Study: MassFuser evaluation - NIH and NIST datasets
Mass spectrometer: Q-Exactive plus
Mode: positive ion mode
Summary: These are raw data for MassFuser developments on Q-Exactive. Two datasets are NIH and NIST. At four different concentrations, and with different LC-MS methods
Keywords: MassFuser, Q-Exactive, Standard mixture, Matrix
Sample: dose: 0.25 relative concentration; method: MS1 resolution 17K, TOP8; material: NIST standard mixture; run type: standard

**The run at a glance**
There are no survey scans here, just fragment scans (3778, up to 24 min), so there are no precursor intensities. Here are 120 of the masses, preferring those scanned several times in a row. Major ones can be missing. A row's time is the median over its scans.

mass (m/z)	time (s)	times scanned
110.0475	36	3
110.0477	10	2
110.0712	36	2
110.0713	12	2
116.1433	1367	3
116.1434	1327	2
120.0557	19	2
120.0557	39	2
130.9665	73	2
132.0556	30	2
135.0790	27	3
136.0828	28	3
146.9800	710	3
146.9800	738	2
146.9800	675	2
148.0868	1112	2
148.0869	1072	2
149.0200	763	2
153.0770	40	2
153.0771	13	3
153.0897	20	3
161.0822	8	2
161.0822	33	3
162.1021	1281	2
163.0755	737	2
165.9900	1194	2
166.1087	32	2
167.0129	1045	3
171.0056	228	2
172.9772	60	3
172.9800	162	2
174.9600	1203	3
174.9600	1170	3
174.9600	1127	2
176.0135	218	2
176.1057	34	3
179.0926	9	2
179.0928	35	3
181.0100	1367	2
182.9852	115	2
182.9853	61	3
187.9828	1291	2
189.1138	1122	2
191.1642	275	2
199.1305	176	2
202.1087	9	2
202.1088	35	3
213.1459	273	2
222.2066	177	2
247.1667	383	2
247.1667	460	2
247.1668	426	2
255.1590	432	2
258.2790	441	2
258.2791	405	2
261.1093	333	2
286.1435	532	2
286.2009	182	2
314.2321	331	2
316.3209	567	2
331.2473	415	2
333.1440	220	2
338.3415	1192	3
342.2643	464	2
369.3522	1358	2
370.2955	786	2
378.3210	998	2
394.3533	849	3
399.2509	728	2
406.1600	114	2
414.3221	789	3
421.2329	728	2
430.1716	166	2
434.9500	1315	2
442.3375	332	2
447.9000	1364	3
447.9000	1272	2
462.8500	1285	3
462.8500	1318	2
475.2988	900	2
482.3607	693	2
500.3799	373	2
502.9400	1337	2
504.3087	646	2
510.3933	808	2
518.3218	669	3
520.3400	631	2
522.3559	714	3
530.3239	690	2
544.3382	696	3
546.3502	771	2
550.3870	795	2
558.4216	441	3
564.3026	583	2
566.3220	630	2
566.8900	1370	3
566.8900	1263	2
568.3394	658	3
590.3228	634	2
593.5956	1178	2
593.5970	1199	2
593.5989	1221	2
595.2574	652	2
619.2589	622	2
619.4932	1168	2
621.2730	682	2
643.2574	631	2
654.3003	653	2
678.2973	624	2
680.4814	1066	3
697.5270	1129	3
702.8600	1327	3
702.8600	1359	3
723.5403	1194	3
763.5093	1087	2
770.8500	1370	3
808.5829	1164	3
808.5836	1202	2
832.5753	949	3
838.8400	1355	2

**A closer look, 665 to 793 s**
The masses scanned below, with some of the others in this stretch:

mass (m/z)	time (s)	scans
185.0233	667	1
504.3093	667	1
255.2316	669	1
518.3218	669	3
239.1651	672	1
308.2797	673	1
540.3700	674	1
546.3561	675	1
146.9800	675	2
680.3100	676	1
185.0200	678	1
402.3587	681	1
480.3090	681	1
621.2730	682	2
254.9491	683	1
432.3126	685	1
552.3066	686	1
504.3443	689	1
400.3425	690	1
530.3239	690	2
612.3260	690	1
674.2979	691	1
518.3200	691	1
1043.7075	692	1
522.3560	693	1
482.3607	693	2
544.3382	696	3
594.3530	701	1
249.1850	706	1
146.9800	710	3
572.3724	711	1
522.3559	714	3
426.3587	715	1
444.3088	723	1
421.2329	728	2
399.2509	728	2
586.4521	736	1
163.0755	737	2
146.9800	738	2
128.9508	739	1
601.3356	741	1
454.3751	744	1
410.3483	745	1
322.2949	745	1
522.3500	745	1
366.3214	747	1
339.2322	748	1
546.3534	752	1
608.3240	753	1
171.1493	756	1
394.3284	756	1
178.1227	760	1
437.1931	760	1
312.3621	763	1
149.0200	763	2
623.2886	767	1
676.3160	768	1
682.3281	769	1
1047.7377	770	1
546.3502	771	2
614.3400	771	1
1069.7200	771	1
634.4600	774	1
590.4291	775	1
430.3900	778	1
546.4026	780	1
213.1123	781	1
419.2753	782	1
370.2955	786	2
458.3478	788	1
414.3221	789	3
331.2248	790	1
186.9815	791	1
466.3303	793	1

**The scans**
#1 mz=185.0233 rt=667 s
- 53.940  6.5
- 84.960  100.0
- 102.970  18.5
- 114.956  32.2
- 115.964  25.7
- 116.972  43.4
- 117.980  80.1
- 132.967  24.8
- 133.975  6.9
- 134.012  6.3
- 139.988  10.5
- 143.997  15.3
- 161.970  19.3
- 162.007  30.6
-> Reads as inorganic or metal-containing ion. (p = 0.80)

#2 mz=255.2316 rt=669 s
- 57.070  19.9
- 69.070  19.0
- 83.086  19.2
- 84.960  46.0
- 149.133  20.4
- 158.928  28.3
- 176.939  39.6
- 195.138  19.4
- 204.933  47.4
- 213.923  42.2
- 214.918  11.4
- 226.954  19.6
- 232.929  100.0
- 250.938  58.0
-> Ion formula probably C16H31O2+. This spectrum alone may not be enough to confirm it. Much of the strong signal is not assigned to this ion.

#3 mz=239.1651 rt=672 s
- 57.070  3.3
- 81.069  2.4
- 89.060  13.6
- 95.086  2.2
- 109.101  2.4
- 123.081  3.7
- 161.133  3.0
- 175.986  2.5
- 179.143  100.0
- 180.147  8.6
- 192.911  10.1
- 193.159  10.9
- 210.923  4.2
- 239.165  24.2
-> Tentatively 3,4-Dimethyl-5-pentyl-2-furanpropanoic acid, CCCCCc1oc(CCC(=O)O)c(C)c1C or a related isomer (C14H22O3, [M+H]+). (p = 0.55).
Assigned peaks:
179.143: C12H19O+
193.159: C13H21O+
239.165: C14H23O3+ precursor
Structure candidates for C14H22O3 [M+H]+, most likely first:
3,4-Dimethyl-5-pentyl-2-furanpropanoic acid, CCCCCc1oc(CCC(=O)O)c(C)c1C 0.42
not listed 0.58

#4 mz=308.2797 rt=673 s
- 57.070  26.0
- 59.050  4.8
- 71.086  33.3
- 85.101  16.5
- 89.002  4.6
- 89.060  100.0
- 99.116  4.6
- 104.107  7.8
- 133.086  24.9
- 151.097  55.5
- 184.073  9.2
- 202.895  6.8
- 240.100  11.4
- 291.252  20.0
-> Ion formula probably C16H38NO4+. (p = 0.66).
Assigned peaks:
57.070: C4H9+
59.050: C3H7O+
71.086: C5H11+
85.101: C6H13+
151.097: C6H15O4+
291.252: C16H35O4+
Structure candidates for C16H34O4 [M+NH4]+, most likely first:
2-[2-(2-decoxyethoxy)ethoxy]ethanol, CCCCCCCCCCOCCOCCOCCO 0.26
2-[2-[2-(8-methylnonoxy)ethoxy]ethoxy]ethanol, CC(C)CCCCCCCOCCOCCOCCO 0.04
not listed 0.70

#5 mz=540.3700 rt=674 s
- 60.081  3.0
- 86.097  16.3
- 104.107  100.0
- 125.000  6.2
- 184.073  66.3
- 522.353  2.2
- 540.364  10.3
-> Ion C26H55NO8P+, likely [M+H]+ of C26H54NO8P; structure open. (p = 0.94). Likely class: Glycerophospholipids.
Assigned peaks:
86.097: C5H12N+
104.107: C5H14NO+
125.000: C2H6O4P+
184.073: C5H15NO4P+
540.364: C26H55NO8P+ precursor

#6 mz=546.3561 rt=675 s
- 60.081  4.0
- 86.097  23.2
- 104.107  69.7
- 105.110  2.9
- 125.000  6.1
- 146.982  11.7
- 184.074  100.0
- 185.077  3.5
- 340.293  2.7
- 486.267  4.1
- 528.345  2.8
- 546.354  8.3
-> Probably LPC 20:3, C28H52NO7P, as [M+H]+. (p = 0.71).
Assigned peaks:
60.081: C3H10N+
86.097: C5H12N+
104.107: C5H14NO+
125.000: C2H6O4P+
184.074: C5H15NO4P+
546.354: C28H53NO7P+ precursor

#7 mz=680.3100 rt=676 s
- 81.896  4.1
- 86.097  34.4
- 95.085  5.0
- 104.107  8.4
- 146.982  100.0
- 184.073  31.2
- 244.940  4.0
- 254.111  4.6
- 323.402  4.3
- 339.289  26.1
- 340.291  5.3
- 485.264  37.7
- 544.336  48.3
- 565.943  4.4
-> No confident formula. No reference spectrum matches.

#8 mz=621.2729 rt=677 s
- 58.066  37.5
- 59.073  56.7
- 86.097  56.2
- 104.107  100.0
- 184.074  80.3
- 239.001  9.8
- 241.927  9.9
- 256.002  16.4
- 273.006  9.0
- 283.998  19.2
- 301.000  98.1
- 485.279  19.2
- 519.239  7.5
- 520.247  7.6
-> No confident formula. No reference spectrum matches.

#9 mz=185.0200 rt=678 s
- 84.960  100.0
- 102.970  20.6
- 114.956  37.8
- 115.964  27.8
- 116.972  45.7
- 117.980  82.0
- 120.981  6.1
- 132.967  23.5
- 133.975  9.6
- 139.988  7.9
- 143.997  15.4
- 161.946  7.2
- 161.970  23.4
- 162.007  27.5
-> Reads as inorganic or metal-containing ion. (p = 0.80)

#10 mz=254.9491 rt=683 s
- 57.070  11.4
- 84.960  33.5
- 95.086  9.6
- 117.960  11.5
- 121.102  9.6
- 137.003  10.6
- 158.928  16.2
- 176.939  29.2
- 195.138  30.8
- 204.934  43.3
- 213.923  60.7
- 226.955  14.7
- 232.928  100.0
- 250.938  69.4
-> Reads as inorganic or metal-containing ion. (p = 0.80)

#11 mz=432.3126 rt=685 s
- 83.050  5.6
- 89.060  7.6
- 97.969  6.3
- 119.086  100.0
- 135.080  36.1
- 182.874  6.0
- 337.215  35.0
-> Ion formula probably C26H42NO4+. (p = 0.90).
Assigned peaks:
83.050: C5H7O+
119.086: C9H11+
135.080: C9H11O+
337.215: C23H29O2+

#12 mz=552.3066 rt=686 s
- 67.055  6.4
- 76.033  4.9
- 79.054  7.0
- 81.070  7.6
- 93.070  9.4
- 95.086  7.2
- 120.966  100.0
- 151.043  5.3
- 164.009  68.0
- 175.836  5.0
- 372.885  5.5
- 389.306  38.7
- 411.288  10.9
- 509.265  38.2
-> Ion formula C27H48NNaO7P+; adduct and structure open. (p = 0.99). Likely class: Glycerophospholipids.
Assigned peaks:
67.055: C5H7+
79.054: C6H7+
81.070: C6H9+
93.070: C7H9+
95.086: C7H11+
164.009: C2H8NNaO4P+
389.306: C25H41O3+
509.265: C25H43NaO7P+

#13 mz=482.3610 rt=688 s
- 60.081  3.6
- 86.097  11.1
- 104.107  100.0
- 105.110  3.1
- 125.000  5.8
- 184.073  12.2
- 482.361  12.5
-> C24H52NO6P, seen as [M+H]+: LPC O-16:0. Class: ether lysophosphatidylcholine.
Assigned peaks:
60.081: C3H10N+
86.097: C5H12N+
104.107: C5H14NO+
125.000: C2H6O4P+
184.073: C5H15NO4P+
482.361: C24H53NO6P+ precursor

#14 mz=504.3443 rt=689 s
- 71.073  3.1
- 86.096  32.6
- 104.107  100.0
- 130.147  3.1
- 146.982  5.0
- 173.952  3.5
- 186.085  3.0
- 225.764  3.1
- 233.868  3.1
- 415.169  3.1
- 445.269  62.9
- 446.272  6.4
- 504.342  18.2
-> Appears at about the same time as scan 13, and together they fit one molecule, C24H52NO6P, as [M+H]+ there and [M+Na]+ here. A weak lead: LPC O-16:0, C24H52NO6P, [M+Na]+. (p = 0.64).
Assigned peaks:
86.096: C5H12N+
104.107: C5H14NO+
146.982: C2H5NaO4P+
445.269: C21H43NaO6P+
504.342: C24H52NNaO6P+ precursor

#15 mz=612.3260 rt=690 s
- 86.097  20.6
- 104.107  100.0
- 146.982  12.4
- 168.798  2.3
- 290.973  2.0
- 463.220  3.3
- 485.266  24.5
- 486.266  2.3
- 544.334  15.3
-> No confident formula. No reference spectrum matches.

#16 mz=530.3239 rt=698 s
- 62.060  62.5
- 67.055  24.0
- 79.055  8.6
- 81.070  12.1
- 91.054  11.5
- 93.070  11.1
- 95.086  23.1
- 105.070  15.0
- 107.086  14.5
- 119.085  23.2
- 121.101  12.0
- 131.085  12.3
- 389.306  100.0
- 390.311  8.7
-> LPE 22:4, C27H48NO7P, [M+H]+; lysophosphatidylethanolamine by its class-specific fragments.
Assigned peaks:
62.060: C2H8NO+
67.055: C5H7+
79.055: C6H7+
81.070: C6H9+
91.054: C7H7+
93.070: C7H9+
95.086: C7H11+
105.070: C8H9+
107.086: C8H11+
119.085: C9H11+
121.101: C9H13+
131.085: C10H11+
389.306: C25H41O3+

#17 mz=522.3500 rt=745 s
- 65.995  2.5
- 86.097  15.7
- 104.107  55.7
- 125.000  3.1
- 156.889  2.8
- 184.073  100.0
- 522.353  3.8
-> No confident formula. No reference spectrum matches.

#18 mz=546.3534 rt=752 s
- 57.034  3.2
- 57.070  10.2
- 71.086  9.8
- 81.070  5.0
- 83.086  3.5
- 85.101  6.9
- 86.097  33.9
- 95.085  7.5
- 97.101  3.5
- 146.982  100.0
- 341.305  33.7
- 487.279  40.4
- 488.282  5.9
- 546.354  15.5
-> Ion C26H54NNaO7P+, likely [M+Na]+ of C26H54NO7P; structure open. (p = 1.00). Likely class: Glycerophospholipids.
Assigned peaks:
57.070: C4H9+
71.086: C5H11+
81.070: C6H9+
85.101: C6H13+
86.097: C5H12N+
95.085: C7H11+
146.982: C2H5NaO4P+
341.305: C21H41O3+
487.279: C23H45NaO7P+
546.354: C26H54NNaO7P+ precursor

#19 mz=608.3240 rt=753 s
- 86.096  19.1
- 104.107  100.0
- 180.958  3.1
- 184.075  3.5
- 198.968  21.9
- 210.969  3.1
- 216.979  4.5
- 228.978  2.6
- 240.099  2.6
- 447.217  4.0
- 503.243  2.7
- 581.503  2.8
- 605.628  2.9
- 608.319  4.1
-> No confident formula. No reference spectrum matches.

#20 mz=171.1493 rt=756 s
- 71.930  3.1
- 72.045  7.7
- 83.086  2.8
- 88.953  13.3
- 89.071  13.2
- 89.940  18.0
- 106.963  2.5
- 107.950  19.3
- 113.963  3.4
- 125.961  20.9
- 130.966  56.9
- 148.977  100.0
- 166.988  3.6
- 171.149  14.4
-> Ion formula probably C9H19N2O+. Much of the strong signal is not assigned to this ion.

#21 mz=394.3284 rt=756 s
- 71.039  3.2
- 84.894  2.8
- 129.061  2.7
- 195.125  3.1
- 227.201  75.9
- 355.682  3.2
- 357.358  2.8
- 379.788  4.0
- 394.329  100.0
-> Ion formula probably C22H45NNaO3+. Another ion of the same compound would help confirm this. (p = 0.90).
Assigned peaks:
227.201: C14H27O2+
394.329: C22H45NNaO3+ precursor

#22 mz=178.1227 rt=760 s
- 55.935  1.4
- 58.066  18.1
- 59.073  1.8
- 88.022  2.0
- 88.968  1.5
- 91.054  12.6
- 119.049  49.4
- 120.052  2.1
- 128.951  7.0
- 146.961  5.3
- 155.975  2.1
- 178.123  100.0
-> Likely trimethyl(phenacyl)azanium, C[N+](C)(C)CC(=O)c1ccccc1 (C11H16NO, [M]+). A better scan would help confirm this. (p = 0.72).
Assigned peaks:
58.066: C3H8N+ dimethyliminium
91.054: C7H7+
119.049: C8H7O+ (*CC(=O)c1ccccc1)
178.123: C11H16NO+ precursor
Structure candidates for C11H16NO [M]+, most likely first:
trimethyl(phenacyl)azanium, C[N+](C)(C)CC(=O)c1ccccc1 0.72
not listed 0.28

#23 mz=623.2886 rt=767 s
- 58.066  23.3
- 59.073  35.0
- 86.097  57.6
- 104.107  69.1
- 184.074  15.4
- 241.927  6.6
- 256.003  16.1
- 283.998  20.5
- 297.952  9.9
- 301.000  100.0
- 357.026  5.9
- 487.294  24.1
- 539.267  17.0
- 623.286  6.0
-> No confident formula. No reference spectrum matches.

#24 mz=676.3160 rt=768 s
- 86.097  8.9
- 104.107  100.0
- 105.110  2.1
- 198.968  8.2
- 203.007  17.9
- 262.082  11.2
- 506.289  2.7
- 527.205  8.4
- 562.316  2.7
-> No confident formula. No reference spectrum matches.

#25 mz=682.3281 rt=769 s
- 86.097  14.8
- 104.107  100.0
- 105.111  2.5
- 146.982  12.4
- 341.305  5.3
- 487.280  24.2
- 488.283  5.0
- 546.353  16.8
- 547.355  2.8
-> No confident formula. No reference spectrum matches.

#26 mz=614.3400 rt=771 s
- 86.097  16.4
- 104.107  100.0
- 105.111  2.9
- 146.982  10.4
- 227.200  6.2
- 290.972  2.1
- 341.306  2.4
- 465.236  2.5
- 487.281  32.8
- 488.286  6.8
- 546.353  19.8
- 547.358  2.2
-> No confident formula. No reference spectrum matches.

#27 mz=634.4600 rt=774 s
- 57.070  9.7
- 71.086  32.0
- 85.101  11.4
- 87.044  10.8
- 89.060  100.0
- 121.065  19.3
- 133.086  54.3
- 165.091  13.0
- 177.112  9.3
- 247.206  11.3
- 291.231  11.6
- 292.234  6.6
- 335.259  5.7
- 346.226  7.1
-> No confident formula. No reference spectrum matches.

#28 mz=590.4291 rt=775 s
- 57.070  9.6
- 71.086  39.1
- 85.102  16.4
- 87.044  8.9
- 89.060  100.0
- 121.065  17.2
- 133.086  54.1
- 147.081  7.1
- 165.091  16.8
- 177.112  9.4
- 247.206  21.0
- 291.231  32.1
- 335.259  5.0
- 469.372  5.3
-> Tentatively CCCCCCCCCc1ccc(OCCOCCOCCOCCOCCOCCOCCOCCO)cc1 or a related isomer (C31H56O9, [M+NH4]+). (p = 0.53). Likely class: Phenol ethers.
Assigned peaks:
57.070: C4H9+
71.086: C5H11+
85.102: C6H13+
87.044: C4H7O2+
121.065: C8H9O+
147.081: C10H11O+
165.091: C10H13O2+
247.206: C17H27O+
291.231: C19H31O2+
Structure candidates for C31H56O9 [M+NH4]+, most likely first:
CCCCCCCCCc1ccc(OCCOCCOCCOCCOCCOCCOCCOCCO)cc1 0.42
CCCCCCC(C)(C)c1ccc(OCCOCCOCCOCCOCCOCCOCCOCCO)cc1 0.07
CCC(C)CCC(CC)c1ccc(OCCOCCOCCOCCOCCOCCOCCOCCO)cc1 0.03
not listed 0.48

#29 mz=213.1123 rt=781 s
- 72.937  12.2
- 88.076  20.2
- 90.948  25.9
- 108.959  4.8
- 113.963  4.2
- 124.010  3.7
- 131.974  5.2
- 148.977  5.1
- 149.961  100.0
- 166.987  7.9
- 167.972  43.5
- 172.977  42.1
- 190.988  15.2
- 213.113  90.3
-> Reads as inorganic or metal-containing ion. (p = 0.80)

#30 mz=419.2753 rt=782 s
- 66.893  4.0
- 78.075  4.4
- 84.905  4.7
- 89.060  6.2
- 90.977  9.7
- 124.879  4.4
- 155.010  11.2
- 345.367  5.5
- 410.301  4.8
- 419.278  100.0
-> Ion formula probably C23H40NaO5+. Another ion of the same compound would help confirm this.

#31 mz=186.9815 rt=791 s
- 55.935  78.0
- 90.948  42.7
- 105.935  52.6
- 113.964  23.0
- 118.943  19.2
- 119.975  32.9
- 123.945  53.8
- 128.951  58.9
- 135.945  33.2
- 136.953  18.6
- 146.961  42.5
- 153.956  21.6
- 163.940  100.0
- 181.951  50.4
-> Reads as inorganic or metal-containing ion. (p = 0.80)

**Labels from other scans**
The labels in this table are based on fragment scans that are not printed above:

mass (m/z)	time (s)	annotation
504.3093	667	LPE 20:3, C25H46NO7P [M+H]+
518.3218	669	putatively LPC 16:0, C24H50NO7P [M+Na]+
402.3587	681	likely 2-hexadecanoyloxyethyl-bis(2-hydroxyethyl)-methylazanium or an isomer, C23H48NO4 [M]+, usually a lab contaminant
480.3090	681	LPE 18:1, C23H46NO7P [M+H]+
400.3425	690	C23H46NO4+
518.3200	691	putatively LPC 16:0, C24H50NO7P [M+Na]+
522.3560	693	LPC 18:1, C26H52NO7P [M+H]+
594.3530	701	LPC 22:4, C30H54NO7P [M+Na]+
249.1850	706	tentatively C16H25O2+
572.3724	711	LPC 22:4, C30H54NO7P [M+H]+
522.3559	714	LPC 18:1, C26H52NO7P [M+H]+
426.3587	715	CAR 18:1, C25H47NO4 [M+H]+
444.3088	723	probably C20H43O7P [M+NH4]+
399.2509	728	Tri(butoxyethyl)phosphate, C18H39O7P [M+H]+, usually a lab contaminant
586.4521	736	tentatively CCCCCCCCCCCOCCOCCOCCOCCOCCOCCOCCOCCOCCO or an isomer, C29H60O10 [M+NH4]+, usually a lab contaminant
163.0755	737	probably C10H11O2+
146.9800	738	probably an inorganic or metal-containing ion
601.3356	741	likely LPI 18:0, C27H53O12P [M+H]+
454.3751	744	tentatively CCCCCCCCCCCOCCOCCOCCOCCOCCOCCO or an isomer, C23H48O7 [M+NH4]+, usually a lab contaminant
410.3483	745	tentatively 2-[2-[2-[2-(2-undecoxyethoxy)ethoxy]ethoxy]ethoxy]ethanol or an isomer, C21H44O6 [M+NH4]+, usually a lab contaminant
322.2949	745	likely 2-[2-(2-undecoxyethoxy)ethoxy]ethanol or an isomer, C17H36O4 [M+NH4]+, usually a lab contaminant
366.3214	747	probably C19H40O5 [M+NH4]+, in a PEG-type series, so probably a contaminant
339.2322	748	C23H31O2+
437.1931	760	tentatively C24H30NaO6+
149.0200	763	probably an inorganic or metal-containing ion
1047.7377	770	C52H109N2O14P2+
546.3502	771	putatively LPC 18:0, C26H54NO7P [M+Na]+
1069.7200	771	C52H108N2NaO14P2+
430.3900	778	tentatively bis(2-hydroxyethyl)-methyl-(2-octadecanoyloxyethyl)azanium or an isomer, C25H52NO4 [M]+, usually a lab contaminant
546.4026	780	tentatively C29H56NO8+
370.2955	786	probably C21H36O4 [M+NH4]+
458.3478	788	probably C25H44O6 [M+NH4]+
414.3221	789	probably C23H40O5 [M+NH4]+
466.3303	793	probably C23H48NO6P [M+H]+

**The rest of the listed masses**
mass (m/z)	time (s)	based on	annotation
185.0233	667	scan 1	probably an inorganic or metal-containing ion
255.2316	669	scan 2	tentatively C16H31O2+ (the spectrum may be mixed)
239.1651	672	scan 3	tentatively 3,4-Dimethyl-5-pentyl-2-furanpropanoic acid or an isomer, C14H22O3 [M+H]+
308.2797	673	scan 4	tentatively C16H38NO4+
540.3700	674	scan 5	probably C26H54NO8P [M+H]+
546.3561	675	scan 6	likely LPC 20:3, C28H52NO7P [M+H]+
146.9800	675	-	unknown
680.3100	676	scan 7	unknown
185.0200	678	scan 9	probably an inorganic or metal-containing ion
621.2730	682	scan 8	unknown
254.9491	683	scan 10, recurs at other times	probably an inorganic or metal-containing ion (perhaps background, or a peak's tail)
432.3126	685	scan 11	tentatively C26H42NO4+
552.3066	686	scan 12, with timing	probably [M+Na]+ of the molecule that gives 530.3239 (LPE 22:4)
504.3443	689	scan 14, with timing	probably [M+Na]+ of the molecule that gives 482.3607 (putatively LPC O-16:0)
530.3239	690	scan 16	LPE 22:4, C27H48NO7P [M+H]+
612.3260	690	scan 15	unknown
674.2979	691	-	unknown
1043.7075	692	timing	probably [2M+H]+ of the molecule that gives 522.3560 (LPC 18:1)
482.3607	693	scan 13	putatively LPC O-16:0, C24H52NO6P [M+H]+
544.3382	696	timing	probably [M+Na]+ of the molecule that gives 522.3560 (LPC 18:1)
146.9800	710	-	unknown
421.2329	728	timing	probably [M+Na]+ of the molecule that gives 399.2509 (Tri(butoxyethyl)phosphate), usually a lab contaminant
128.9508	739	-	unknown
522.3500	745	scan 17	unknown
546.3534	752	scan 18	probably C26H54NO7P [M+Na]+
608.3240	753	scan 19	unknown
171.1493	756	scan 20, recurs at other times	tentatively C9H19N2O+ (the spectrum may be mixed) (perhaps background, or a peak's tail)
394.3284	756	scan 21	tentatively C22H45NNaO3+
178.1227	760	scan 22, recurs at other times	likely trimethyl(phenacyl)azanium, C11H16NO [M]+ (perhaps background, or a peak's tail)
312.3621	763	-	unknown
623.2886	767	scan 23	unknown
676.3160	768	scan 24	unknown
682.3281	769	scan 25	unknown
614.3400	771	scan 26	unknown
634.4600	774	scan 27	unknown
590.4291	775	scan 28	tentatively CCCCCCCCCc1ccc(OCCOCCOCCOCCOCCOCCOCCOCCO)cc1 or an isomer, C31H56O9 [M+NH4]+, usually a lab contaminant
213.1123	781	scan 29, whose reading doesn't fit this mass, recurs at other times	unknown (perhaps background, or a peak's tail)
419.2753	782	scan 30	tentatively C23H40NaO5+
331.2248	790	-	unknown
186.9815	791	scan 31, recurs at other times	probably an inorganic or metal-containing ion (perhaps background, or a peak's tail)

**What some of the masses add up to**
- At 690 s, 2 masses probably come from one molecule, LPE 22:4 (C27H48NO7P): 530.3239 [M+H]+ and 552.3066 [M+Na]+.
- At 693 s, 3 masses probably come from one molecule, LPC 18:1 (C26H52NO7P): 522.3560 [M+H]+, 544.3382 [M+Na]+ and 1043.7075 [2M+H]+.
- At 693 s, 2 masses probably come from one molecule, putatively LPC O-16:0 (C24H52NO6P): 482.3607 [M+H]+ and 504.3443 [M+Na]+.
- At 728 s, 2 masses probably come from one molecule, Tri(butoxyethyl)phosphate (C18H39O7P), usually a lab contaminant: 399.2509 [M+H]+ and 421.2329 [M+Na]+.